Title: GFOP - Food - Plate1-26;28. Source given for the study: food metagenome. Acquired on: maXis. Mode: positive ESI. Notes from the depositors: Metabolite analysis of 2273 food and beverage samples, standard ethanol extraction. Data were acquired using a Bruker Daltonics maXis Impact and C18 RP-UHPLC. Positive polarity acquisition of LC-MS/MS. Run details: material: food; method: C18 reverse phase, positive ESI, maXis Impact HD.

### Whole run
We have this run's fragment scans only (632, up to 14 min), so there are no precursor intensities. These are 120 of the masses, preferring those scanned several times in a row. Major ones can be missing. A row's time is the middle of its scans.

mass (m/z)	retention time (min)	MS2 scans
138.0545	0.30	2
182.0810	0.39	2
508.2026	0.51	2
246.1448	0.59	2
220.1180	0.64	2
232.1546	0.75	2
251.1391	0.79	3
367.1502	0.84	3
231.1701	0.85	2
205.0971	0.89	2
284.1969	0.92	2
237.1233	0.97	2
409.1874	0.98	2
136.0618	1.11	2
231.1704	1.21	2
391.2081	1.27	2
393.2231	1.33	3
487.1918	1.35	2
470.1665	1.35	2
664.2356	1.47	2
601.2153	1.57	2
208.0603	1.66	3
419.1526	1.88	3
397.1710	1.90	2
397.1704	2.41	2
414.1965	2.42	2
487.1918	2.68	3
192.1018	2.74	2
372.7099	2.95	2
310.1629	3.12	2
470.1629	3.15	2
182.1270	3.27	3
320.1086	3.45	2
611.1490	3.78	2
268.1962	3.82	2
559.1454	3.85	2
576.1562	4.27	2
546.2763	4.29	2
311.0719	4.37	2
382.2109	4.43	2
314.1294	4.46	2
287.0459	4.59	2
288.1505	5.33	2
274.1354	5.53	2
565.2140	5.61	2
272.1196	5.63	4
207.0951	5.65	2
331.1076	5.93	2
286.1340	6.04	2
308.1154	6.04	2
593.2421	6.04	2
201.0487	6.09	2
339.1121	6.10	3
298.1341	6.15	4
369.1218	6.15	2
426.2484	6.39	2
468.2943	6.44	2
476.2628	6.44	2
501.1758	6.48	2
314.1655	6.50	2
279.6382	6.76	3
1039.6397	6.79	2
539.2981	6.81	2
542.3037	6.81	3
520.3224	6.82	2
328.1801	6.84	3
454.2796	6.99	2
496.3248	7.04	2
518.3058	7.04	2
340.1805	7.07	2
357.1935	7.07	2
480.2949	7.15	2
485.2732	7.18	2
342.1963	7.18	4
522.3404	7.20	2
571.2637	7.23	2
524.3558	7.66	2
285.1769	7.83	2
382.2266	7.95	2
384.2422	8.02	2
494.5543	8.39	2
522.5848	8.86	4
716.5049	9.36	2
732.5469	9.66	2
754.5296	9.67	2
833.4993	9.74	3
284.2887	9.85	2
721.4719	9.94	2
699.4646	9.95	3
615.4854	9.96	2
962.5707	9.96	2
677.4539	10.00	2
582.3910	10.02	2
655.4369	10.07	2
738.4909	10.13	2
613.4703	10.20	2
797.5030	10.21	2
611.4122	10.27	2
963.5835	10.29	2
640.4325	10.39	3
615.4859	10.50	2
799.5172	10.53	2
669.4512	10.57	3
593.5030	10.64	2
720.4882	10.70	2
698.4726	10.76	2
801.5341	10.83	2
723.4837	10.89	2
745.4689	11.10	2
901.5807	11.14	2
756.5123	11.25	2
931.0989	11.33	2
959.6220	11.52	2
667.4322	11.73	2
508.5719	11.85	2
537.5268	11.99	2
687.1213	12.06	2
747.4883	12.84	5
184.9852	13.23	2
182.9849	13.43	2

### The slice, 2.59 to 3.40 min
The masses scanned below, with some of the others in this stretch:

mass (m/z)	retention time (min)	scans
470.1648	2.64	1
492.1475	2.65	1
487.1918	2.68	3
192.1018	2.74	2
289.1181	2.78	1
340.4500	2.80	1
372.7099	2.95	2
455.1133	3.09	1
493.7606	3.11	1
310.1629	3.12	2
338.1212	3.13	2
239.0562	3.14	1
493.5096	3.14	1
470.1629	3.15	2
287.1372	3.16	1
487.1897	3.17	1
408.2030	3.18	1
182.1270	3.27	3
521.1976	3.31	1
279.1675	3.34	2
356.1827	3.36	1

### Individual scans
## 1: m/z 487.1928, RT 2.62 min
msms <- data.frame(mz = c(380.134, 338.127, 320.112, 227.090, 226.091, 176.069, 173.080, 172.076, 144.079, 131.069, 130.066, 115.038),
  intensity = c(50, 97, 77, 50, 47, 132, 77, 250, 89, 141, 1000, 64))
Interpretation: C21H31N2O11+; most likely C21H27NO11 as [M+NH4]+. No structure assigned.
Annotated peaks: m/z 115.038 C5H7O3+; m/z 130.066 C9H8N+; m/z 172.076 C11H10NO+; m/z 226.091 C7H16NO7+; m/z 320.112 C16H18NO6+; m/z 380.134 C18H22NO8+

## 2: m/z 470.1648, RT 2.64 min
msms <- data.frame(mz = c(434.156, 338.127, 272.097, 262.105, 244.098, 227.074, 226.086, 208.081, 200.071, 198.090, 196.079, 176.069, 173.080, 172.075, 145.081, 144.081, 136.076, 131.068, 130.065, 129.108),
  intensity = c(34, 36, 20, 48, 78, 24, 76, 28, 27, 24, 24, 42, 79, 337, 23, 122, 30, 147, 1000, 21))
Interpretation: Comes out with scan 1, and together they fit one molecule, C21H27NO11, as [M+NH4]+ there and [M+H]+ here. The ion is then C21H28NO11+.
Annotated peaks: m/z 130.065 C9H8N+; m/z 144.081 C10H10N+; m/z 172.075 C11H10NO+; m/z 226.086 C14H12NO2+; m/z 244.098 C14H14NO3+
Possible structures for C21H27NO11 [M+H]+ (probability): O=C(Cc1cn(C2OC(CO)C(O)C2O)c2ccccc12)OCC1OC(O)C(O)C(O)C1O (in silico): 9%; O=C(O)Cc1cn(C2OCC(O)C(O)C2OC2OC(CO)C(O)C(O)C2O)c2ccccc12: 4%; O=C(Cc1cn(C2OC(CO)C(O)C2O)c2ccccc12)OC1OC(CO)C(O)C(O)C1O (in silico): 3%; none of these: 84%

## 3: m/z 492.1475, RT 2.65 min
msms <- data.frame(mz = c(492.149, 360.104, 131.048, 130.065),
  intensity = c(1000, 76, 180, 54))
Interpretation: Appears at about the same time as scan 1, and together they fit one molecule, C21H27NO11, as [M+NH4]+ there and [M+Na]+ here. So this ion is probably C21H27NNaO11+.
Annotated peaks: m/z 130.065 C9H8N+; m/z 131.048 C9H7O+; m/z 360.104 C16H19NNaO7+; m/z 492.149 precursor

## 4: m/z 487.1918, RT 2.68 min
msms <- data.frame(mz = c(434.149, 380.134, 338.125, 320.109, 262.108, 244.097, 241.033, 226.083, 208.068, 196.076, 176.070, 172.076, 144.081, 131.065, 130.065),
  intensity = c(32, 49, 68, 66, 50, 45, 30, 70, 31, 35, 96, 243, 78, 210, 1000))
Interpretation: C21H31N2O11+; most likely C21H27NO11 as [M+NH4]+. No structure assigned.
Annotated peaks: m/z 130.065 C9H8N+; m/z 144.081 C10H10N+; m/z 172.076 C11H10NO+; m/z 176.070 C10H10NO2+; m/z 244.097 C14H14NO3+; m/z 262.108 C14H16NO4+; m/z 338.125 C16H20NO7+; m/z 380.134 C18H22NO8+

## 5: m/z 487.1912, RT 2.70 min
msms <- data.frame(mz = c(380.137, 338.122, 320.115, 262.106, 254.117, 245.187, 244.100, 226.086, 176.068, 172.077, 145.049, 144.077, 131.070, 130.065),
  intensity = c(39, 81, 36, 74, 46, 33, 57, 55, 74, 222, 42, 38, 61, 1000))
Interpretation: C21H31N2O11+; most likely C21H27NO11 as [M+NH4]+. No structure assigned.
Annotated peaks: m/z 130.065 C9H8N+; m/z 145.049 C6H9O4+; m/z 226.086 C14H12NO2+; m/z 254.117 C16H16NO2+; m/z 262.106 C14H16NO4+; m/z 338.122 C16H20NO7+

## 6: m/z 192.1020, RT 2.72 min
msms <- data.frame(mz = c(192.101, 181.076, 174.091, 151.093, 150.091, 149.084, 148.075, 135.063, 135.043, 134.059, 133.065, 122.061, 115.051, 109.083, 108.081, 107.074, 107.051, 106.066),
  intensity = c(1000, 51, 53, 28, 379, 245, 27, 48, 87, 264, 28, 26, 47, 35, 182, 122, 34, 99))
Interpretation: Composition C11H14NO2+; not identified further. Class: Pyridines and derivatives.
Annotated peaks: m/z 106.066 C7H8N+; m/z 107.074 C7H9N+•; m/z 108.081 C7H10N+; m/z 133.065 C9H9O+; m/z 135.043 C8H7O2+; m/z 148.075 C9H10NO+; m/z 149.084 C9H11NO+•; m/z 150.091 C9H12NO+; m/z 174.091 C11H12NO+; m/z 192.101 precursor

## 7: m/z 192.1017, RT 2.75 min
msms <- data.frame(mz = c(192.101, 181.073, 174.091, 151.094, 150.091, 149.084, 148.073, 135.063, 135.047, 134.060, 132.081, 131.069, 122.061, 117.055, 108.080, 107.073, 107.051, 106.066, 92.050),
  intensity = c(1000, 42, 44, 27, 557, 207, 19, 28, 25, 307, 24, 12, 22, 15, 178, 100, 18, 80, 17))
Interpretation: Composition C11H14NO2+; not identified further. Class: Pyridines and derivatives.
Annotated peaks: m/z 107.073 C7H9N+•; m/z 108.080 C7H10N+; m/z 132.081 C9H10N+; m/z 134.060 C8H8NO+; m/z 149.084 C9H11NO+•; m/z 150.091 C9H12NO+; m/z 174.091 C11H12NO+; m/z 192.101 precursor

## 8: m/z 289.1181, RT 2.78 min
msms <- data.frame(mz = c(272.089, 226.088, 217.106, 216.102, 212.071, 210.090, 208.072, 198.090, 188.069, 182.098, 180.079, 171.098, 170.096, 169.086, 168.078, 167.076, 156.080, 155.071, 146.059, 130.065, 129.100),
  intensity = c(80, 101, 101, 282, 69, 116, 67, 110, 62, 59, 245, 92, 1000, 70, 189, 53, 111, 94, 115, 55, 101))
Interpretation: C15H17N2O4+; most likely C15H16N2O4 as [M+H]+. No structure assigned.
Annotated peaks: m/z 130.065 C9H8N+; m/z 146.059 C9H8NO+; m/z 155.071 C8H11O3+; m/z 156.080 C11H10N+; m/z 168.078 C9H12O3+•; m/z 169.086 C9H13O3+; m/z 170.096 C12H12N+; m/z 180.079 C10H12O3+•; m/z 198.090 C13H12NO+; m/z 210.090 C14H12NO+; m/z 212.071 C13H10NO2+; m/z 216.102 C13H14NO2+
Possible structures for C15H16N2O4 [M+H]+ (probability): O=C(O)CCC1NC(C(=O)O)Cc2c1[nH]c1ccccc21: 49%; O=C(O)CCC1(C(=O)O)NCCc2c1[nH]c1ccccc21: 9%; none of these: 42%

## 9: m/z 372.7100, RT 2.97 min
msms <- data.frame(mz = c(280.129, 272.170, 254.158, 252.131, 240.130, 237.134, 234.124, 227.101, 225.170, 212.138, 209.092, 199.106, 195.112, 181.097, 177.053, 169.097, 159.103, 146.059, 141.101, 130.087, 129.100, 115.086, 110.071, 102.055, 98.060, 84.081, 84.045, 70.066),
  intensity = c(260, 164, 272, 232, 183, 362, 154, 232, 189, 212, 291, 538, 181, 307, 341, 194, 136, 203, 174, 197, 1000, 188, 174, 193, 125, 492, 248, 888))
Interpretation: By mass alone: 115.086 C5H11N2O+, 102.055 C4H8NO2+, 84.081 C5H10N+, 84.045 C4H6NO+, 70.066 C4H8N+. Possible markers: 84.081 (lysine or pipecolate immonium), 84.045 (glutamate or glutamine fragment), 70.066 (proline immonium).

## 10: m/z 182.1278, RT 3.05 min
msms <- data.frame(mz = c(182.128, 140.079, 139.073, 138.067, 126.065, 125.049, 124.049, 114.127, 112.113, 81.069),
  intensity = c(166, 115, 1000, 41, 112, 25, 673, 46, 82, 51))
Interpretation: Best ion formula, uncertain: C9H16N3O+. A better scan would help confirm this.

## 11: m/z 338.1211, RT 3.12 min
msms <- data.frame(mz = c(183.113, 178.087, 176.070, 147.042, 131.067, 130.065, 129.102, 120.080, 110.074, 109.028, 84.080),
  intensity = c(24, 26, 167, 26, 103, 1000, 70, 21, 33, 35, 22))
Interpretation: [M+H]+ of C16H19NO7; a weak lead is 1-DL-(Indole-3-acetyl)-myo-inositol, O=C(Cc1c[nH]c2ccccc12)OC1C(O)C(O)C(O)C(O)C1O or something close to it. Class: Indoles and derivatives.
Annotated peaks: m/z 130.065 C9H8N+; m/z 176.070 C10H10NO2+
Possible structures for C16H19NO7 [M+H]+ (probability): 1-DL-(Indole-3-acetyl)-myo-inositol, O=C(Cc1c[nH]c2ccccc12)OC1C(O)C(O)C(O)C(O)C1O: 13%; Iaa-glucose, O=C(Cc1c[nH]c2ccccc12)OC1OC(CO)C(O)C(O)C1O: 13%; none of these: 74%

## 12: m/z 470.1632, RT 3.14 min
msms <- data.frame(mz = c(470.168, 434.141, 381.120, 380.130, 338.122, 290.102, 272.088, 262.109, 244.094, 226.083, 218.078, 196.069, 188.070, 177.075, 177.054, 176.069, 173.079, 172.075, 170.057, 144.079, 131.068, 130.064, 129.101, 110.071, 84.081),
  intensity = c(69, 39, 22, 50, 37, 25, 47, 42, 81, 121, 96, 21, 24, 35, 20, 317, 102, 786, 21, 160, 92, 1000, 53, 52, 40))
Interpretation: C21H28NO11+; most likely C21H27NO11 as [M+H]+. No structure assigned.

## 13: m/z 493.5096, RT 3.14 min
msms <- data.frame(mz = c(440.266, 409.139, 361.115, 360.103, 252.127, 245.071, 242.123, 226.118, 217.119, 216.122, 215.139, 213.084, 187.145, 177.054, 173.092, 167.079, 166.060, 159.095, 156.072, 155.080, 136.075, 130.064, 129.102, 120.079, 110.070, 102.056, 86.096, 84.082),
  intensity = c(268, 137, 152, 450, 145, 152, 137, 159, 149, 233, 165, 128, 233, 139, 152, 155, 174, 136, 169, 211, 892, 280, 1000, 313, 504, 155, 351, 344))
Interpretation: By mass alone: 173.092 C7H13N2O3+, 102.056 C4H8NO2+, 86.096 C5H12N+, 84.082 C5H10N+. Possible markers: 86.096 (leucine or isoleucine immonium), 84.082 (lysine or pipecolate immonium).

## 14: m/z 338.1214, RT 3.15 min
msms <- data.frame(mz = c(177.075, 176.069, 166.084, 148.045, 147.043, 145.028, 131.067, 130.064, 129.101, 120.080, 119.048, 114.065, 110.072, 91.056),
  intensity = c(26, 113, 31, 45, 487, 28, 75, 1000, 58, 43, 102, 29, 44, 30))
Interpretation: C16H20NO7+; most likely C16H19NO7 as [M+H]+. No structure assigned.
Annotated peaks: m/z 120.080 C8H10N+; m/z 130.064 C9H8N+
Possible structures for C16H19NO7 [M+H]+ (probability): Iaa-glucose, O=C(Cc1c[nH]c2ccccc12)OC1OC(CO)C(O)C(O)C1O: 35%; 1-DL-(Indole-3-acetyl)-myo-inositol, O=C(Cc1c[nH]c2ccccc12)OC1C(O)C(O)C(O)C(O)C1O: 6%; none of these: 59%

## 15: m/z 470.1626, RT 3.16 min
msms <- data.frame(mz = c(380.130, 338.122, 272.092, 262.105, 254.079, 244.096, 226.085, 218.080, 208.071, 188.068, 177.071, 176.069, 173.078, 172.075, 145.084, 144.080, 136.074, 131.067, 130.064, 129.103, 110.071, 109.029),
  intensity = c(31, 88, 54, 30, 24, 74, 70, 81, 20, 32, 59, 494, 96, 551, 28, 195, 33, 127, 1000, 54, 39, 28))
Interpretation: C21H28NO11+; most likely C21H27NO11 as [M+H]+. No structure assigned.
Annotated peaks: m/z 130.064 C9H8N+; m/z 144.080 C10H10N+; m/z 172.075 C11H10NO+; m/z 218.080 C12H12NO3+; m/z 244.096 C14H14NO3+; m/z 272.092 C15H14NO4+; m/z 338.122 C16H20NO7+
Possible structures for C21H27NO11 [M+H]+ (probability): O=C(Cc1cn(C2OC(CO)C(O)C2O)c2ccccc12)OCC1OC(O)C(O)C(O)C1O (in silico): 9%; O=C(O)Cc1cn(C2OCC(O)C(O)C2OC2OC(CO)C(O)C(O)C2O)c2ccccc12: 4%; O=C(Cc1cn(C2OC(CO)C(O)C2O)c2ccccc12)OC1OC(CO)C(O)C(O)C1O (in silico): 3%; none of these: 84%

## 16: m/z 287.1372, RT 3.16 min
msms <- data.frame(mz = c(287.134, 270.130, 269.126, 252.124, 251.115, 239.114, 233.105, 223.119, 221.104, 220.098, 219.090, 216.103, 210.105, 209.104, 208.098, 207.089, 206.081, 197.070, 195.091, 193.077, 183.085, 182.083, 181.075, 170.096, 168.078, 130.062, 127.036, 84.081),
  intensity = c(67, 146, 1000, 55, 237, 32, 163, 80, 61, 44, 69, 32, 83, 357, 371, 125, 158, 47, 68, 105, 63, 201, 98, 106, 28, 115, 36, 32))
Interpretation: C16H19N2O3+; most likely C16H18N2O3 as [M+H]+. No structure assigned. Class: Harmala alkaloids.
Annotated peaks: m/z 170.096 C12H12N+; m/z 181.075 C12H9N2+; m/z 182.083 C12H10N2+•; m/z 193.077 C13H9N2+; m/z 195.091 C13H11N2+; m/z 197.070 C12H9N2O+; m/z 206.081 C11H12NO3+; m/z 207.089 C11H13NO3+•; m/z 208.098 C11H14NO3+; m/z 209.104 C11H15NO3+•; m/z 233.105 C13H15NO3+•
Possible structures for C16H18N2O3 [M+H]+ (probability): 5-(9H-pyrido[3,4-b]indol-1-yl)pentane-1,2,5-triol, OCC(O)CCC(O)c1nccc2c1[nH]c1ccccc12 (in silico): 7%; CC(C(O)CO)C(O)c1nccc2c1[nH]c1ccccc12 (in silico): 5%; OCC(O)C(O)CCc1nccc2c1[nH]c1ccccc12 (in silico): 3%; none of these: 85%

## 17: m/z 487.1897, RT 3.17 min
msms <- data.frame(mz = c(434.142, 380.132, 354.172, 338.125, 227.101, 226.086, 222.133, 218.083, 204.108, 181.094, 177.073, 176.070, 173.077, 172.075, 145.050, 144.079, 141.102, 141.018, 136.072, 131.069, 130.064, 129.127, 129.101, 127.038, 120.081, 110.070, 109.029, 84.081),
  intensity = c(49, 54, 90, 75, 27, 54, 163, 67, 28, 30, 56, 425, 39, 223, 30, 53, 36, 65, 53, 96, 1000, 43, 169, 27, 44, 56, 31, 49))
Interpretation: Elutes with scan 12, and the two masses fit one molecule, C21H27NO11, as [M+H]+ there and [M+NH4]+ here. So this ion is probably C21H31N2O11+.
Annotated peaks: m/z 84.081 C5H10N+; m/z 120.081 C8H10N+; m/z 129.127 C8H17O+; m/z 130.064 C9H8N+; m/z 141.018 C6H5O4+; m/z 172.075 C11H10NO+; m/z 176.070 C10H10NO2+; m/z 222.133 C9H20NO5+; m/z 226.086 C14H12NO2+; m/z 338.125 C16H20NO7+; m/z 434.142 C21H24NO9+

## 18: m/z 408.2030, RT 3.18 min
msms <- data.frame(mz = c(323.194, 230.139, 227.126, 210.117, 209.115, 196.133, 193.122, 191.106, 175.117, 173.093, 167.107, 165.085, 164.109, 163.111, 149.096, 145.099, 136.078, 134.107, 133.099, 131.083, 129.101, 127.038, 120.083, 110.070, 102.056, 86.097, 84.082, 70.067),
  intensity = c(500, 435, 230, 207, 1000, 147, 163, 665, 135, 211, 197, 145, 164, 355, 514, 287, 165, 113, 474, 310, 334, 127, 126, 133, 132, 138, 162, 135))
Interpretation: Best ion formula, uncertain: C21H30NO7+. This spectrum alone may not be enough to confirm it.

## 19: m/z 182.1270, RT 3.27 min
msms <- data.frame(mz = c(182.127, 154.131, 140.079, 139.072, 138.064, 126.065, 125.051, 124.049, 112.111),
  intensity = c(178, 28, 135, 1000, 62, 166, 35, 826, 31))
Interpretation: Precursor loses C3H6 to 140.079, C4H8 to 126.065.

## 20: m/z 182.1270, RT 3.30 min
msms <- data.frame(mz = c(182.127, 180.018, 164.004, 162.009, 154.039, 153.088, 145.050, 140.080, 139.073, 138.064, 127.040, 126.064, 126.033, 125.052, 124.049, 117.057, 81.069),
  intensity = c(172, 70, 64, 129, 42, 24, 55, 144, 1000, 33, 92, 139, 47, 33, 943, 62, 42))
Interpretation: Precursor loses C3H6 to 140.080, C4H8 to 126.064.

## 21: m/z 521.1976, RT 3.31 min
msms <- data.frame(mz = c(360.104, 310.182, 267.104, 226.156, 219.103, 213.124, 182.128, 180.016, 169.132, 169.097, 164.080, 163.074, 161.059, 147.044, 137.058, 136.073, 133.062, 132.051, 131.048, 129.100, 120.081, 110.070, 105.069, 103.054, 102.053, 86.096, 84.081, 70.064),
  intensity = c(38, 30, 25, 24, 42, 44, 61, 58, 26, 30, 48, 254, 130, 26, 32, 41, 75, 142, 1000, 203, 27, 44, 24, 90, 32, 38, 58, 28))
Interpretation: By mass alone: 103.054 C8H7+, 84.081 C5H10N+.

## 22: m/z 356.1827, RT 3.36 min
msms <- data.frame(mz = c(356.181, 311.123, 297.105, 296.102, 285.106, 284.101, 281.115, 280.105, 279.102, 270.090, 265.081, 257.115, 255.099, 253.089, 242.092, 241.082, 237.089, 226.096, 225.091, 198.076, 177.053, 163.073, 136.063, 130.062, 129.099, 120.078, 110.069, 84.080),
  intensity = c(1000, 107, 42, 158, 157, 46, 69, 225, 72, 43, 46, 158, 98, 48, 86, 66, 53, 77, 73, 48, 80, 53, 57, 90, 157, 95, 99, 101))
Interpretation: Best ion formula, uncertain: C14H31NO7P+. A better scan would help confirm this.

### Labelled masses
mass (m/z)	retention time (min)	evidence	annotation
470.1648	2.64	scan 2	probably C21H27NO11 [M+H]+
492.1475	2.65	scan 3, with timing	probably [M+Na]+ of the molecule that gives 470.1648 (C21H27NO11)
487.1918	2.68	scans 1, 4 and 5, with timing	probably [M+NH4]+ of the molecule that gives 470.1648 (C21H27NO11)
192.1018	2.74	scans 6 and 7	C11H14NO2+
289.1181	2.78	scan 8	probably C15H16N2O4 [M+H]+
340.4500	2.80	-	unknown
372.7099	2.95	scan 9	unknown
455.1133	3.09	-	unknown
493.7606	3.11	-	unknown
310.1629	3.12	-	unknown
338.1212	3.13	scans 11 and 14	tentatively 1-DL-(Indole-3-acetyl)-myo-inositol or an isomer, C16H19NO7 [M+H]+
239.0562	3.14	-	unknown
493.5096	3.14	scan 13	unknown
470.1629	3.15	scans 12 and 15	probably C21H27NO11 [M+H]+
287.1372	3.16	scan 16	probably C16H18N2O3 [M+H]+
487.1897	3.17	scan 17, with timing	probably [M+NH4]+ of the molecule that gives 470.1629 (C21H27NO11)
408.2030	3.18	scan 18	tentatively C21H30NO7+
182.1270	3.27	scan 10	tentatively C9H16N3O+
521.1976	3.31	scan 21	unknown
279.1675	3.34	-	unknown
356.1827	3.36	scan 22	tentatively C14H31NO7P+

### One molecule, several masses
- At 2.64 min, 3 masses probably come from one molecule, C21H27NO11: 470.1648 [M+H]+, 492.1475 [M+Na]+ and 487.1918 [M+NH4]+.
- At 3.15 min, 2 masses probably come from one molecule, C21H27NO11: 470.1629 [M+H]+ and 487.1897 [M+NH4]+.